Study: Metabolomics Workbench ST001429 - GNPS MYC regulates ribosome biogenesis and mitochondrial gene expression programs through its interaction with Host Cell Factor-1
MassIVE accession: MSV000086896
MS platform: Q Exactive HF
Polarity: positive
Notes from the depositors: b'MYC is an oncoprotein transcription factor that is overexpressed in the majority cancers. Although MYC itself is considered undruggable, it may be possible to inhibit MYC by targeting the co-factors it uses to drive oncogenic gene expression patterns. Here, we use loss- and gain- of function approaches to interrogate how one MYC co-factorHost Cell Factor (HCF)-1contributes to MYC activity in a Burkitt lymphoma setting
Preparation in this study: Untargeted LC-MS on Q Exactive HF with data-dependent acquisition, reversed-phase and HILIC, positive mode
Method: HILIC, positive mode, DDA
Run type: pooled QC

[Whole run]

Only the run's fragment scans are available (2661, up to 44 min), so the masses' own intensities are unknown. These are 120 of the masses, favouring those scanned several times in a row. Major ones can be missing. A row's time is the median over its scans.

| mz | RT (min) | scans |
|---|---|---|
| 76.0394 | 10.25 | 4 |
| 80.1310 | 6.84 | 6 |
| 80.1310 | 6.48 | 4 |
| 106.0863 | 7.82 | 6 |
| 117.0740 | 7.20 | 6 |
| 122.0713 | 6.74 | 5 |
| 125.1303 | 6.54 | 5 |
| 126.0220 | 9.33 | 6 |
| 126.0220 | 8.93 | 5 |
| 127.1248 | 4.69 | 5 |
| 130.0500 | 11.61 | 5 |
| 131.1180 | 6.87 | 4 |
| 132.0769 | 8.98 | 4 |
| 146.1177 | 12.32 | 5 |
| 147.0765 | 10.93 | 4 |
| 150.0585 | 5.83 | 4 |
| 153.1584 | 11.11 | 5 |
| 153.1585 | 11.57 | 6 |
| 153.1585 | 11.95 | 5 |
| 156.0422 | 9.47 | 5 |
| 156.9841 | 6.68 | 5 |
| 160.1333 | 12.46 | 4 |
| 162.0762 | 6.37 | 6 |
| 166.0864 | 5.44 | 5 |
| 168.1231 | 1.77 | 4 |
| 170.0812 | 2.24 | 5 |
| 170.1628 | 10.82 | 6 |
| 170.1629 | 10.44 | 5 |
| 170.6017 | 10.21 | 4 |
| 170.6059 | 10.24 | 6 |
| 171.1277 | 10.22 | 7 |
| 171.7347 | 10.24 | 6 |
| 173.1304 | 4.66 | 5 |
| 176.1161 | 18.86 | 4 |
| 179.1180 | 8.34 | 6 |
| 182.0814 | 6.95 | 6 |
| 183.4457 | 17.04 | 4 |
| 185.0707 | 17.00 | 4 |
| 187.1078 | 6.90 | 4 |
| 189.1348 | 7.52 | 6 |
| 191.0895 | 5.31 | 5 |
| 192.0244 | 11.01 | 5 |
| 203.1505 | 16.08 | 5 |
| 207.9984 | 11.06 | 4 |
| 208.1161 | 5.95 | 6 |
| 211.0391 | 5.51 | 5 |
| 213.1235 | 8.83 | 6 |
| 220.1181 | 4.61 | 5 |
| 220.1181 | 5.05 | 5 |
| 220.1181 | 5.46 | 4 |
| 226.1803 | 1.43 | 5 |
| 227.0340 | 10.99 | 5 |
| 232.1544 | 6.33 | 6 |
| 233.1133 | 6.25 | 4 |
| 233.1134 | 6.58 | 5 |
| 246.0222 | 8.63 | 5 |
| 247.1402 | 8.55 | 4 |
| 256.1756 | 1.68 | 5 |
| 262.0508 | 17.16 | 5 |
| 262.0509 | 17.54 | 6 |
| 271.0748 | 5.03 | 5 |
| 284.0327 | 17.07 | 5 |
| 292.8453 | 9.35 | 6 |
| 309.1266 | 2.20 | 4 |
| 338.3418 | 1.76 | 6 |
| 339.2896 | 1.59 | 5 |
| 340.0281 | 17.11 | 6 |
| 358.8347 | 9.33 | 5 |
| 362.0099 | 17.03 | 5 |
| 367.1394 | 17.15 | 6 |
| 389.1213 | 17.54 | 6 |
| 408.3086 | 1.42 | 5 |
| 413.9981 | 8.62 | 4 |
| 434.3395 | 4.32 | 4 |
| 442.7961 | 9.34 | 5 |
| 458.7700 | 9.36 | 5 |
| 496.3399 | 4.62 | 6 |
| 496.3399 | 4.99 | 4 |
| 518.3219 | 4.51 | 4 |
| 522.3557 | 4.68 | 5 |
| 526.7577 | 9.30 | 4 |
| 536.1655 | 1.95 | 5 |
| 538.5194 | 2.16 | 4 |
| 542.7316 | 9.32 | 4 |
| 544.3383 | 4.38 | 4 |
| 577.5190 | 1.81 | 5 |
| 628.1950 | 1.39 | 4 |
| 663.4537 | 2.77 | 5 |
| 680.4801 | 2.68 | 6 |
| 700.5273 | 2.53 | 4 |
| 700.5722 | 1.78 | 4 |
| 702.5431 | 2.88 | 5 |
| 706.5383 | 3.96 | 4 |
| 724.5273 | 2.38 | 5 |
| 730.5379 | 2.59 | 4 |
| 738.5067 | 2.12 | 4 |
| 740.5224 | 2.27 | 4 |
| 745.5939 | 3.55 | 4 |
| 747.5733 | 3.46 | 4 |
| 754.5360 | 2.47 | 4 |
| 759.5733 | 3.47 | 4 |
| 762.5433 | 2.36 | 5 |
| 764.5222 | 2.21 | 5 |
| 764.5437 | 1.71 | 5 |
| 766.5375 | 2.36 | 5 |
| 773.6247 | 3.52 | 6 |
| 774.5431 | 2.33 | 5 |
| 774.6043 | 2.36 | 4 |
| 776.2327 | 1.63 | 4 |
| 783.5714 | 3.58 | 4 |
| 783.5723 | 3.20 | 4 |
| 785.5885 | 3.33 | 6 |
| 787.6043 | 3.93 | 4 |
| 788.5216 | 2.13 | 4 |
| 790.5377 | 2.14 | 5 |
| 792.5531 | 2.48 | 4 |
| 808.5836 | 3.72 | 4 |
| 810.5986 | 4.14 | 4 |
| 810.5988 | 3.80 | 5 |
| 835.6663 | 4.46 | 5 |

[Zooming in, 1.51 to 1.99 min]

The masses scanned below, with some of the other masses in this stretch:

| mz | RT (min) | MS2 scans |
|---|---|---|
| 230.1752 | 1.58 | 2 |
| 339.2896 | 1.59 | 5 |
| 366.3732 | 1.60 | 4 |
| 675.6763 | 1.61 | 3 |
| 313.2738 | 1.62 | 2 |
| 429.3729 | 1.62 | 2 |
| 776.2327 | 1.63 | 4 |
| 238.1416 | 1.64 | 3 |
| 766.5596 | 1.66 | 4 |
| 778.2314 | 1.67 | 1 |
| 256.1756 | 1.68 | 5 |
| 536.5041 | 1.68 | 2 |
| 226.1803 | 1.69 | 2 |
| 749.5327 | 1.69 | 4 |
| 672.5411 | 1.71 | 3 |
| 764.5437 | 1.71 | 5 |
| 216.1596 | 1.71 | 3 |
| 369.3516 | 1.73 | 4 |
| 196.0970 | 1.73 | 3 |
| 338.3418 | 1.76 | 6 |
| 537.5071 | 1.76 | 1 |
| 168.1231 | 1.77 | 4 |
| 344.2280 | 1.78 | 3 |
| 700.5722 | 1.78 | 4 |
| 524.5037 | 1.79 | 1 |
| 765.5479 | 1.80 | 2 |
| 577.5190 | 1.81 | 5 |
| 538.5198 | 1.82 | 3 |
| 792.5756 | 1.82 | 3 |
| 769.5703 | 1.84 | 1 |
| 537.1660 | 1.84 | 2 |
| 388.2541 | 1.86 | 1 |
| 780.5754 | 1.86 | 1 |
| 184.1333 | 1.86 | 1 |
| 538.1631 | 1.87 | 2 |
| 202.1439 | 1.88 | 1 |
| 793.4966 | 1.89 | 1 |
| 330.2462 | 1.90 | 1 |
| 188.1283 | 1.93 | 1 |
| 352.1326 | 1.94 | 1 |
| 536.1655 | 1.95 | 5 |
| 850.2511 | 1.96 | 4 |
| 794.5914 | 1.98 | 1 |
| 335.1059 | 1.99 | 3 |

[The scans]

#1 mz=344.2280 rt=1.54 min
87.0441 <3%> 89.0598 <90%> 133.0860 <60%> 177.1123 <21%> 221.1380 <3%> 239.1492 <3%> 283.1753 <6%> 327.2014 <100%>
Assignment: heptaethylene glycol, OCCOCCOCCOCCOCCOCCOCCO; C14H30O8, [M+NH4]+. No standard was run. Likely class: Organooxygen compounds.
Possible structures for C14H30O8 [M+NH4]+ (probability): heptaethylene glycol, OCCOCCOCCOCCOCCOCCOCCO 0.95; other 0.05
Peaks: 327.2014 C14H31O8+ (NH3 lost); 283.1753 C12H27O7+ from *OCCOCCOCCOCCOCCOCCO; 177.1123 C8H17O4+ from *CCOCCOCCOCCO; 133.0860 C6H13O3+ from *CCOCCOCCO; 89.0598 C4H9O2+ from *CCOCCO

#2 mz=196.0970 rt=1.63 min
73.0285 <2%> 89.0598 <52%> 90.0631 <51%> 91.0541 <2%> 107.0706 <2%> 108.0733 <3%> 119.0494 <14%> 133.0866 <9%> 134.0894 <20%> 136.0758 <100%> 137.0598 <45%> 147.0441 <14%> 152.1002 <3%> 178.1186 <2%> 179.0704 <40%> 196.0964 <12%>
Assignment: Tentatively Tyrosine methyl ester, COC(=O)C(N)Cc1ccc(O)cc1 (C10H13NO3, [M+H]+). Likely class: Carboxylic acids and derivatives.
Possible structures for C10H13NO3 [M+H]+ (probability): Tyrosine methyl ester, COC(=O)C(N)Cc1ccc(O)cc1 0.54; methyl 2-amino-3-(2-hydroxyphenyl)propanoate, COC(=O)C(N)Cc1ccccc1O 0.03; other 0.43
Peaks: 196.0964 C10H14NO3+ precursor; 179.0704 C10H11O3+ (NH3 lost); 147.0441 C9H7O2+; 137.0598 C8H9O2+ (C2H5NO lost); 136.0758 C8H10NO+ (C2H4O2 lost); 119.0494 C8H7O+ (C2H7NO2 lost); 89.0598 C4H9O2+

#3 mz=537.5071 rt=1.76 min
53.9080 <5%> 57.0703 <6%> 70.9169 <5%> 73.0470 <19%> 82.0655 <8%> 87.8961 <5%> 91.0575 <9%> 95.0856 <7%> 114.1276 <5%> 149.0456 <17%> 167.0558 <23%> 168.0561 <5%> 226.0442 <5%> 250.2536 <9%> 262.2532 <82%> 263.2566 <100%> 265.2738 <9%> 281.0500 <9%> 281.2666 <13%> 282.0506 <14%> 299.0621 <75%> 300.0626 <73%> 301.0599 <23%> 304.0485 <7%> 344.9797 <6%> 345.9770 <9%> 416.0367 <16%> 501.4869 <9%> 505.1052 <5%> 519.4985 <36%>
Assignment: The ion is C34H66NO3+. The selected precursor is its M+1 isotope peak.

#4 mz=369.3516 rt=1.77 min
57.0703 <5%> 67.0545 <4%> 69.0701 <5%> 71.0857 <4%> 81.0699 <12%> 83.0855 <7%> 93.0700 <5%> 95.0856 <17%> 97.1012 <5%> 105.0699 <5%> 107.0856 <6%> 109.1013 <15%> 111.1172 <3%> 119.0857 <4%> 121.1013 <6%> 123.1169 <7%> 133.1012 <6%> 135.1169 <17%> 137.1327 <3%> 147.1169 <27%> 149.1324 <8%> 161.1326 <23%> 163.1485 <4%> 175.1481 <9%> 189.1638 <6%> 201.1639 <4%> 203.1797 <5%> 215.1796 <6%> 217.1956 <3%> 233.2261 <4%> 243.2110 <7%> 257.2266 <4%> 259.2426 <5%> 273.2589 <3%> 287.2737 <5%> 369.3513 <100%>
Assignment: The ion is C27H45+. Likely class: Steroids and steroid derivatives. May be an in-source fragment.
Peaks: 369.3513 C27H45+ precursor; 287.2737 C21H35+ (C6H10 lost); 259.2426 C19H31+; 257.2266 C19H29+; 243.2110 C18H27+; 233.2261 C17H29+; 217.1956 C16H25+; 215.1796 C16H23+; 203.1797 C15H23+; 201.1639 C15H21+; 189.1638 C14H21+; 175.1481 C13H19+; 163.1485 C12H19+; 161.1326 C12H17+; 149.1324 C11H17+; 147.1169 C11H15+; 137.1327 C10H17+; 135.1169 C10H15+; 133.1012 C10H13+; 123.1169 C9H15+; 121.1013 C9H13+; 119.0857 C9H11+; 111.1172 C8H15+; 109.1013 C8H13+; 107.0856 C8H11+; 105.0699 C8H9+; 97.1012 C7H13+; 95.0856 C7H11+; 93.0700 C7H9+; 83.0855 C6H11+; 81.0699 C6H9+; 71.0857 C5H11+; 69.0701 C5H9+; 67.0545 C5H7+; 57.0703 C4H9+

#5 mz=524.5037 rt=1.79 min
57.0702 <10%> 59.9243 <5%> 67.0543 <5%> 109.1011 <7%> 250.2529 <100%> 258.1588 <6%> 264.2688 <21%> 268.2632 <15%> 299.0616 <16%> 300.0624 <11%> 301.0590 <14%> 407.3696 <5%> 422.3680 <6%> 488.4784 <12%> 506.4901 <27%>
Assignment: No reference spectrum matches. Candidate ion formulas, none certain: C33H66NO3+, score 0.93. The first would be C33H65NO3 as [M+H]+. Assuming C33H66NO3+: assigned ions: 268.2632 C17H34NO+, 264.2688 C18H34N+, 250.2529 C17H32N+, 109.1011 C8H13+, 67.0543 C5H7+, 57.0702 C4H9+.

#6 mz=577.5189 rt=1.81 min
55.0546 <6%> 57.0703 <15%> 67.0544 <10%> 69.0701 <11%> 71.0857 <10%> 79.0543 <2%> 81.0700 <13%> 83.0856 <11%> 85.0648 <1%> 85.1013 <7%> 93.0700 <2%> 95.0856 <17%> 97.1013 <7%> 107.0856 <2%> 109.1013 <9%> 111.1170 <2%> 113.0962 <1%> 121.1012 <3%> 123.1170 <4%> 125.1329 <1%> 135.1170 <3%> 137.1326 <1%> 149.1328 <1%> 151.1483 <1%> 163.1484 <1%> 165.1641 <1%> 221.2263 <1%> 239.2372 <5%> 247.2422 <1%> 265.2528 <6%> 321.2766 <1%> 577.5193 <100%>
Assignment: The ion is C37H69O4+. Likely class: Glycerolipids.
Peaks: 577.5193 C37H69O4+ precursor; 265.2528 C18H33O+; 247.2422 C18H31+; 239.2372 C16H31O+; 165.1641 C12H21+; 163.1484 C12H19+; 151.1483 C11H19+; 149.1328 C11H17+; 137.1326 C10H17+; 135.1170 C10H15+; 125.1329 C9H17+; 123.1170 C9H15+; 121.1012 C9H13+; 111.1170 C8H15+; 109.1013 C8H13+; 107.0856 C8H11+; 97.1013 C7H13+; 95.0856 C7H11+; 93.0700 C7H9+; 85.1013 C6H13+; 83.0856 C6H11+; 81.0700 C6H9+; 79.0543 C6H7+; 71.0857 C5H11+; 69.0701 C5H9+; 67.0544 C5H7+; 57.0703 C4H9+; 55.0546 C4H7+

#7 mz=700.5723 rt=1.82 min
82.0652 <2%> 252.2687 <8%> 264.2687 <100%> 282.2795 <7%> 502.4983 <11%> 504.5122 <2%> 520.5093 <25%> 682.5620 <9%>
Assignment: [M+H]+ of HexCer 18:1;O2/16:0, C40H77NO8 (rule-based lipid annotation).
Peaks: 682.5620 C40H76NO7+ (H2O lost); 520.5093 C34H66NO2+; 502.4983 C34H64NO+; 282.2795 C18H36NO+; 264.2687 C18H34N+; 252.2687 C17H34N+

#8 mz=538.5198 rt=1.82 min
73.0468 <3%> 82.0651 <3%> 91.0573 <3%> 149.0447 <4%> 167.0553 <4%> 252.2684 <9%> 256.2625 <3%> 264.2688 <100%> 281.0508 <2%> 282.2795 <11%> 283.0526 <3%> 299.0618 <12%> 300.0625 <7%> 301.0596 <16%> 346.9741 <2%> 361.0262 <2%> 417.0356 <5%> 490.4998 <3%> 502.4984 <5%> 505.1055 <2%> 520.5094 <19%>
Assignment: Lipid: Cer 18:1;O2/16:0 (C34H67NO3, [M+H]+). Double-bond positions are not determined.
Peaks: 520.5094 C34H66NO2+ (H2O lost); 502.4984 C34H64NO+ (2 H2O lost); 282.2795 C18H36NO+; 264.2688 C18H34N+; 252.2684 C17H34N+

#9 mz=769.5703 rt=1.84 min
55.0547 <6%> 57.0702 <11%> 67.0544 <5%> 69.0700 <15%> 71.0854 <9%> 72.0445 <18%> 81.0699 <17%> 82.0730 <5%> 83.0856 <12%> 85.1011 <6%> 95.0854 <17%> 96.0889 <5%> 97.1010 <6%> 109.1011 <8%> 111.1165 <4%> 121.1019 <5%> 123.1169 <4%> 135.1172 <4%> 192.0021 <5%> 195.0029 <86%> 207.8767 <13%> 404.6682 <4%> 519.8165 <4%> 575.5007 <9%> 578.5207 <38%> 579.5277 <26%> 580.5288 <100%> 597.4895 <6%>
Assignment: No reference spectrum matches. No formula scored well. Fragments with one fitting formula: 109.1011 C8H13+, 97.1010 C7H13+, 95.0854 C7H11+, 85.1011 C6H13+, 83.0856 C6H11+, 81.0699 C6H9+, 72.0445 C3H6NO+, 71.0854 C5H11+, 69.0700 C5H9+, 67.0544 C5H7+, 57.0702 C4H9+, 55.0547 C4H7+.

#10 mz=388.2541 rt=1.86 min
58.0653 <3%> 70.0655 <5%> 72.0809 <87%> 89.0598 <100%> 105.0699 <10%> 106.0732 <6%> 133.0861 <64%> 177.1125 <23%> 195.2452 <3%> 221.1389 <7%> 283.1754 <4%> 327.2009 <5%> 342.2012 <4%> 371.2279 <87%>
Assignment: The ion is C16H38NO9+. Likely class: Organooxygen compounds.
Peaks: 371.2279 C16H35O9+ (NH3 lost); 327.2009 C14H31O8+ (C2H7NO lost); 177.1125 C8H17O4+; 133.0861 C6H13O3+; 105.0699 C8H9+; 89.0598 C4H9O2+

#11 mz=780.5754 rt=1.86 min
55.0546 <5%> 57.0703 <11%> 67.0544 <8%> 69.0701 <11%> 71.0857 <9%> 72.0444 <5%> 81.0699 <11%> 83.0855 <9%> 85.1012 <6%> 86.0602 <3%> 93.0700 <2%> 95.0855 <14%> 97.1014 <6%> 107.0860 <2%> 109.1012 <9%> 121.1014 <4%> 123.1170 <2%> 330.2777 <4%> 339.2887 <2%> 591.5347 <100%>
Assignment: phosphatidylglycerol (or its isomer BMP); PG 35:1; C41H79O10P; [M+NH4]+.
Peaks: 591.5347 C38H71O4+; 109.1012 C8H13+; 97.1014 C7H13+; 95.0855 C7H11+; 85.1012 C6H13+; 83.0855 C6H11+; 81.0699 C6H9+; 72.0444 C3H6NO+; 71.0857 C5H11+; 69.0701 C5H9+; 67.0544 C5H7+; 57.0703 C4H9+; 55.0546 C4H7+

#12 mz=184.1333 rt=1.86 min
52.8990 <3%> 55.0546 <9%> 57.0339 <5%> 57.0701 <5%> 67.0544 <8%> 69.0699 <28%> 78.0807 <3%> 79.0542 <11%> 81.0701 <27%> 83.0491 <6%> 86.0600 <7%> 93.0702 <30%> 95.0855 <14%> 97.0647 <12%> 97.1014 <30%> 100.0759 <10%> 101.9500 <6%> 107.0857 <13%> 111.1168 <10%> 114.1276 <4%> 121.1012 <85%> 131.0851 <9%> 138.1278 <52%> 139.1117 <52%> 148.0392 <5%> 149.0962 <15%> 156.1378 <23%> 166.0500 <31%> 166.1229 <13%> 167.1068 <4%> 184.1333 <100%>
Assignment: Level 3: related to the [M+H-H2O]+ ion of Sebacic acid, O=C(O)CCCCCCCCC(=O)O, with +HN -O (-0.9840 Da). Ion formula C10H18NO2+. The scaffold is a hypothesis.
Peaks: 184.1333 C10H18NO2+ precursor; 167.1068 C10H15O2+ (NH3 lost); 166.1229 C10H16NO+ (H2O lost); 156.1378 C9H18NO+ (CO lost); 149.0962 C10H13O+ (H2O + NH3 lost); 139.1117 C9H15O+ (CH3NO lost); 138.1278 C9H16N+ (CH2O2 lost); 131.0851 C10H11+ (2 H2O + NH3 lost); 121.1012 C9H13+ (CH5NO2 lost); 111.1168 C8H15+ (C2H3NO2 lost); 107.0857 C8H11+ (C2H7NO2 lost); 97.1014 C7H13+ (C3H5NO2 lost); 97.0647 C6H9O+ (C4H9NO lost); 95.0855 C7H11+ (C3H7NO2 lost); 93.0702 C7H9+ (C3H9NO2 lost); 83.0491 C5H7O+; 81.0701 C6H9+; 79.0542 C6H7+; 69.0699 C5H9+; 67.0544 C5H7+

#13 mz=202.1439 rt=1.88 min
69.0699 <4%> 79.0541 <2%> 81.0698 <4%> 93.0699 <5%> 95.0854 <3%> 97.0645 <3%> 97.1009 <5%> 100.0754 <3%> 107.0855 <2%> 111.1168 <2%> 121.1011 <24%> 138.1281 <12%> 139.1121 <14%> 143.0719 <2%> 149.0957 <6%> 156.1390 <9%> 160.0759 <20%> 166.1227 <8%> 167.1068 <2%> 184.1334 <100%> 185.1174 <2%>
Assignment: Tentatively 10-amino-10-oxodecanoic acid, NC(=O)CCCCCCCCC(=O)O (C10H19NO3, [M+H]+). Likely class: Fatty Acyls.
Possible structures for C10H19NO3 [M+H]+ (probability): 10-amino-10-oxodecanoic acid, NC(=O)CCCCCCCCC(=O)O 0.60; 8-amino-3,6-dimethyl-8-oxooctanoic acid, CC(CCC(C)CC(=O)O)CC(N)=O 0.08; other 0.32
Peaks: 184.1334 C10H18NO2+ (H2O lost); 166.1227 C10H16NO+ (2 H2O lost); 156.1390 C9H18NO+ (CH2O2 lost); 149.0957 C10H13O+ (2 H2O + NH3 lost); 139.1121 C9H15O+ (CH5NO2 lost); 138.1281 C9H16N+ (CH2O2 + H2O lost); 121.1011 C9H13+; 97.1009 C7H13+; 93.0699 C7H9+; 69.0699 C5H9+

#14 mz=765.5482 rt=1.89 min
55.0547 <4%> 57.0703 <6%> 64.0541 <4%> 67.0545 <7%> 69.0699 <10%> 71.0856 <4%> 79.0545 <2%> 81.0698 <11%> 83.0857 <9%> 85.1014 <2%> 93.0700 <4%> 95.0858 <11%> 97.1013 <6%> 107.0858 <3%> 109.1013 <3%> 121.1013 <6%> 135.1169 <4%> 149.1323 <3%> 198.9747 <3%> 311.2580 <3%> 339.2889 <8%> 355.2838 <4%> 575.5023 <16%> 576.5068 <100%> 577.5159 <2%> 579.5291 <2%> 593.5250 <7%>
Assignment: Best ion formula, uncertain: C40H79NO10P+. The selected precursor is its M+1 isotope peak.

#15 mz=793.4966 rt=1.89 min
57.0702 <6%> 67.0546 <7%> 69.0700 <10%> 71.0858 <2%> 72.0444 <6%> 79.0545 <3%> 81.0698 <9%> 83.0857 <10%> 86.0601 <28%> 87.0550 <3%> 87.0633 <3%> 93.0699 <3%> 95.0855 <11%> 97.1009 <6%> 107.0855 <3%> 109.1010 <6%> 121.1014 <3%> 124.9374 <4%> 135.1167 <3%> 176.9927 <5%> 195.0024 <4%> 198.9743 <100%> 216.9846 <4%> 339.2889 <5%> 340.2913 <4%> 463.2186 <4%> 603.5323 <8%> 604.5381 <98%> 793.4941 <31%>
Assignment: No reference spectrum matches. No formula scored well. Fragments with one fitting formula: 109.1010 C8H13+, 97.1009 C7H13+, 95.0855 C7H11+, 86.0601 C4H8NO+, 83.0857 C6H11+, 81.0698 C6H9+, 72.0444 C3H6NO+, 69.0700 C5H9+, 67.0546 C5H7+, 57.0702 C4H9+.

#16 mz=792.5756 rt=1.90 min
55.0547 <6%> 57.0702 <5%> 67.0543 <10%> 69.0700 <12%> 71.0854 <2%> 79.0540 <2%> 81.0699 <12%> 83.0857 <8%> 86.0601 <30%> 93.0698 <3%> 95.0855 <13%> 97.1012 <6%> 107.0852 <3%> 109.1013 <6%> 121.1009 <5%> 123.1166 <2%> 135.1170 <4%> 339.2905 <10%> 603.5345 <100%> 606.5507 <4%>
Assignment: The ion is C42H83NO10P+. Likely class: Glycerophospholipids.
Peaks: 603.5345 C39H71O4+; 339.2905 C21H39O3+; 135.1170 C10H15+; 121.1009 C9H13+; 109.1013 C8H13+; 97.1012 C7H13+; 95.0855 C7H11+; 83.0857 C6H11+; 81.0699 C6H9+; 69.0700 C5H9+; 67.0543 C5H7+; 57.0702 C4H9+; 55.0547 C4H7+

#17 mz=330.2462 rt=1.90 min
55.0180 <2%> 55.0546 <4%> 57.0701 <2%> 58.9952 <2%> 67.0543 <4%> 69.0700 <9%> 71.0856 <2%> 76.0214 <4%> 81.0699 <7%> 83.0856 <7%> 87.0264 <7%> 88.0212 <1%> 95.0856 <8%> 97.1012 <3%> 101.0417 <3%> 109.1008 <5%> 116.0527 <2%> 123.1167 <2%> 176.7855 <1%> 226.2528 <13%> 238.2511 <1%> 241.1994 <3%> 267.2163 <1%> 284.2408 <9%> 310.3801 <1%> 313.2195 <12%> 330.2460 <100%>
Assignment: C18H36NO2S+; most likely C18H35NO2S as [M+H]+. No structure assigned. Likely class: Carboxylic acids and derivatives.
Possible structures for C18H35NO2S [M+H]+ (probability): CCCCCCCCCCCCCCC1NC(C(=O)O)CS1 (in silico) 0.21; other 0.79
Peaks: 330.2460 C18H36NO2S+ precursor; 313.2195 C18H33O2S+ (NH3 lost); 284.2408 C17H34NS+ (CH2O2 lost); 241.1994 C15H29S+ (C3H7NO2 lost); 226.2528 C15H32N+; 123.1167 C9H15+; 116.0527 C5H10NS+; 109.1008 C8H13+; 101.0417 C5H9S+; 97.1012 C7H13+; 95.0856 C7H11+; 88.0212 C3H6NS+; 87.0264 C4H7S+; 83.0856 C6H11+; 81.0699 C6H9+; 76.0214 C2H6NS+; 71.0856 C5H11+; 69.0700 C5H9+; 67.0543 C5H7+; 58.9952 C2H3S+; 57.0701 C4H9+; 55.0546 C4H7+; 55.0180 C3H3O+

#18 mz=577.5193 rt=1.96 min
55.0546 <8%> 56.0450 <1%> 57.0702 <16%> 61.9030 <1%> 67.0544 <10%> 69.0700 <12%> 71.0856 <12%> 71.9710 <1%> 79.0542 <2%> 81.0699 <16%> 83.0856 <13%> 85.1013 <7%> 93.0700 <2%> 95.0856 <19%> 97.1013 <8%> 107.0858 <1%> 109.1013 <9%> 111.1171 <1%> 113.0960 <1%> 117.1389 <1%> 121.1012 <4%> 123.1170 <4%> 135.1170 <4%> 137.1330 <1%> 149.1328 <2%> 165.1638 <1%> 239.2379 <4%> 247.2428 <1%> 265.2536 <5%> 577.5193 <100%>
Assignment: Best ion formula, uncertain: C37H69O4+.
Peaks: 577.5193 C37H69O4+ precursor; 265.2536 C18H33O+; 239.2379 C16H31O+; 165.1638 C12H21+; 149.1328 C11H17+; 137.1330 C10H17+; 135.1170 C10H15+; 123.1170 C9H15+; 121.1012 C9H13+; 113.0960 C7H13O+; 111.1171 C8H15+; 109.1013 C8H13+; 107.0858 C8H11+; 97.1013 C7H13+; 95.0856 C7H11+; 93.0700 C7H9+; 85.1013 C6H13+; 83.0856 C6H11+; 81.0699 C6H9+; 79.0542 C6H7+; 71.0856 C5H11+; 69.0700 C5H9+; 67.0544 C5H7+; 57.0702 C4H9+; 55.0546 C4H7+

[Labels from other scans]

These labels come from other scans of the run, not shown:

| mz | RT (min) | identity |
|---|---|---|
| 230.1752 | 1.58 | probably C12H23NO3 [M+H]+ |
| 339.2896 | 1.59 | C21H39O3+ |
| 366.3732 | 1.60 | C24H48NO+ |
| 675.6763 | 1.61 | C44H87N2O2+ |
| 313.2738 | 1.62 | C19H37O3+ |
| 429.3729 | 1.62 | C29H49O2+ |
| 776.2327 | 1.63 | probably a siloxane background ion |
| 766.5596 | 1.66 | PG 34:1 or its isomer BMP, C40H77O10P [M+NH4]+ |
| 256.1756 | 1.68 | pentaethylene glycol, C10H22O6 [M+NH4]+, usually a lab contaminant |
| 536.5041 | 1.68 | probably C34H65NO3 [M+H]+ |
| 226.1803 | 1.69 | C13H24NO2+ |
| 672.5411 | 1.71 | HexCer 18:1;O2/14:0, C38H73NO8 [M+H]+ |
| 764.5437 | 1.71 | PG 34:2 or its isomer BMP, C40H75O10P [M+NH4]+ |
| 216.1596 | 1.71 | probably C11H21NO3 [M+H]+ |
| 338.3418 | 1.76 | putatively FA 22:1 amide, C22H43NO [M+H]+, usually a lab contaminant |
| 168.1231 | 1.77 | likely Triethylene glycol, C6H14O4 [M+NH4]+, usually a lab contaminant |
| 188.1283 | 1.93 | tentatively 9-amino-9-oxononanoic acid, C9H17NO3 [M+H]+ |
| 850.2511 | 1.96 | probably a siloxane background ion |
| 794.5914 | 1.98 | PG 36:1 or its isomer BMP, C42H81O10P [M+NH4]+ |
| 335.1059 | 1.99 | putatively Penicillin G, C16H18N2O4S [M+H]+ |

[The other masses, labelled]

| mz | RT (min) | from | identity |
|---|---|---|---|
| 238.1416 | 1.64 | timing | probably [M+Na]+ of the molecule that gives 216.1596 (C11H21NO3) |
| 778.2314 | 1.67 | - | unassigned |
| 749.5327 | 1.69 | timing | probably [M+H]+ of the molecule that gives 766.5596 (PG 34:1 or its isomer BMP) |
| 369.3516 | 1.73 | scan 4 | C27H45+ |
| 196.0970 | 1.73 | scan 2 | tentatively Tyrosine methyl ester, C10H13NO3 [M+H]+ |
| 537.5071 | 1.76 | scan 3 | perhaps an isotope peak of C34H66NO3+ |
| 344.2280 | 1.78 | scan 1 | heptaethylene glycol, C14H30O8 [M+NH4]+, usually a lab contaminant |
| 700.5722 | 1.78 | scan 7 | HexCer 18:1;O2/16:0, C40H77NO8 [M+H]+ |
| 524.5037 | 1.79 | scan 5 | unassigned |
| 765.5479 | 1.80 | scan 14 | perhaps an isotope peak of C40H79NO10P+ |
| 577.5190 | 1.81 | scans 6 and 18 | C37H69O4+ |
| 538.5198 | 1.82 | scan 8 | Cer 18:1;O2/16:0, C34H67NO3 [M+H]+ |
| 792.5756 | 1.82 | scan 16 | C42H83NO10P+ |
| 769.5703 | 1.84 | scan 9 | unassigned |
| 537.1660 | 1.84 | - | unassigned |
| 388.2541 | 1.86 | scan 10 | C16H38NO9+ |
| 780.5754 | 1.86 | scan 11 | PG 35:1 or its isomer BMP, C41H79O10P [M+NH4]+ |
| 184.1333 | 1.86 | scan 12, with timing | probably [M+H-H2O]+ of the molecule that gives 202.1439 (tentatively 10-amino-10-oxodecanoic acid) |
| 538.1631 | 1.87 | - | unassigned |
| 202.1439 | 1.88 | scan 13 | tentatively 10-amino-10-oxodecanoic acid, C10H19NO3 [M+H]+ |
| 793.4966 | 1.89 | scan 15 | unassigned |
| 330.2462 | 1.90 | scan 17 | probably C18H35NO2S [M+H]+ |
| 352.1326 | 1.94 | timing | probably [M+NH4]+ of the molecule that gives 335.1059 (putatively Penicillin G) |
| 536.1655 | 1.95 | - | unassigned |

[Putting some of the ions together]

- At 1.66 min, 2 masses probably come from one molecule, PG 34:1 or its isomer BMP (C40H77O10P): 766.5596 [M+NH4]+ and 749.5327 [M+H]+.
- At 1.71 min, 2 masses probably come from one molecule, C11H21NO3: 216.1596 [M+H]+ and 238.1416 [M+Na]+.
- At 1.88 min, 2 masses probably come from one molecule, tentatively 10-amino-10-oxodecanoic acid (C10H19NO3): 202.1439 [M+H]+ and 184.1333 [M+H-H2O]+.
- At 1.99 min, 2 masses probably come from one molecule, putatively Penicillin G (C16H18N2O4S): 335.1059 [M+H]+ and 352.1326 [M+NH4]+.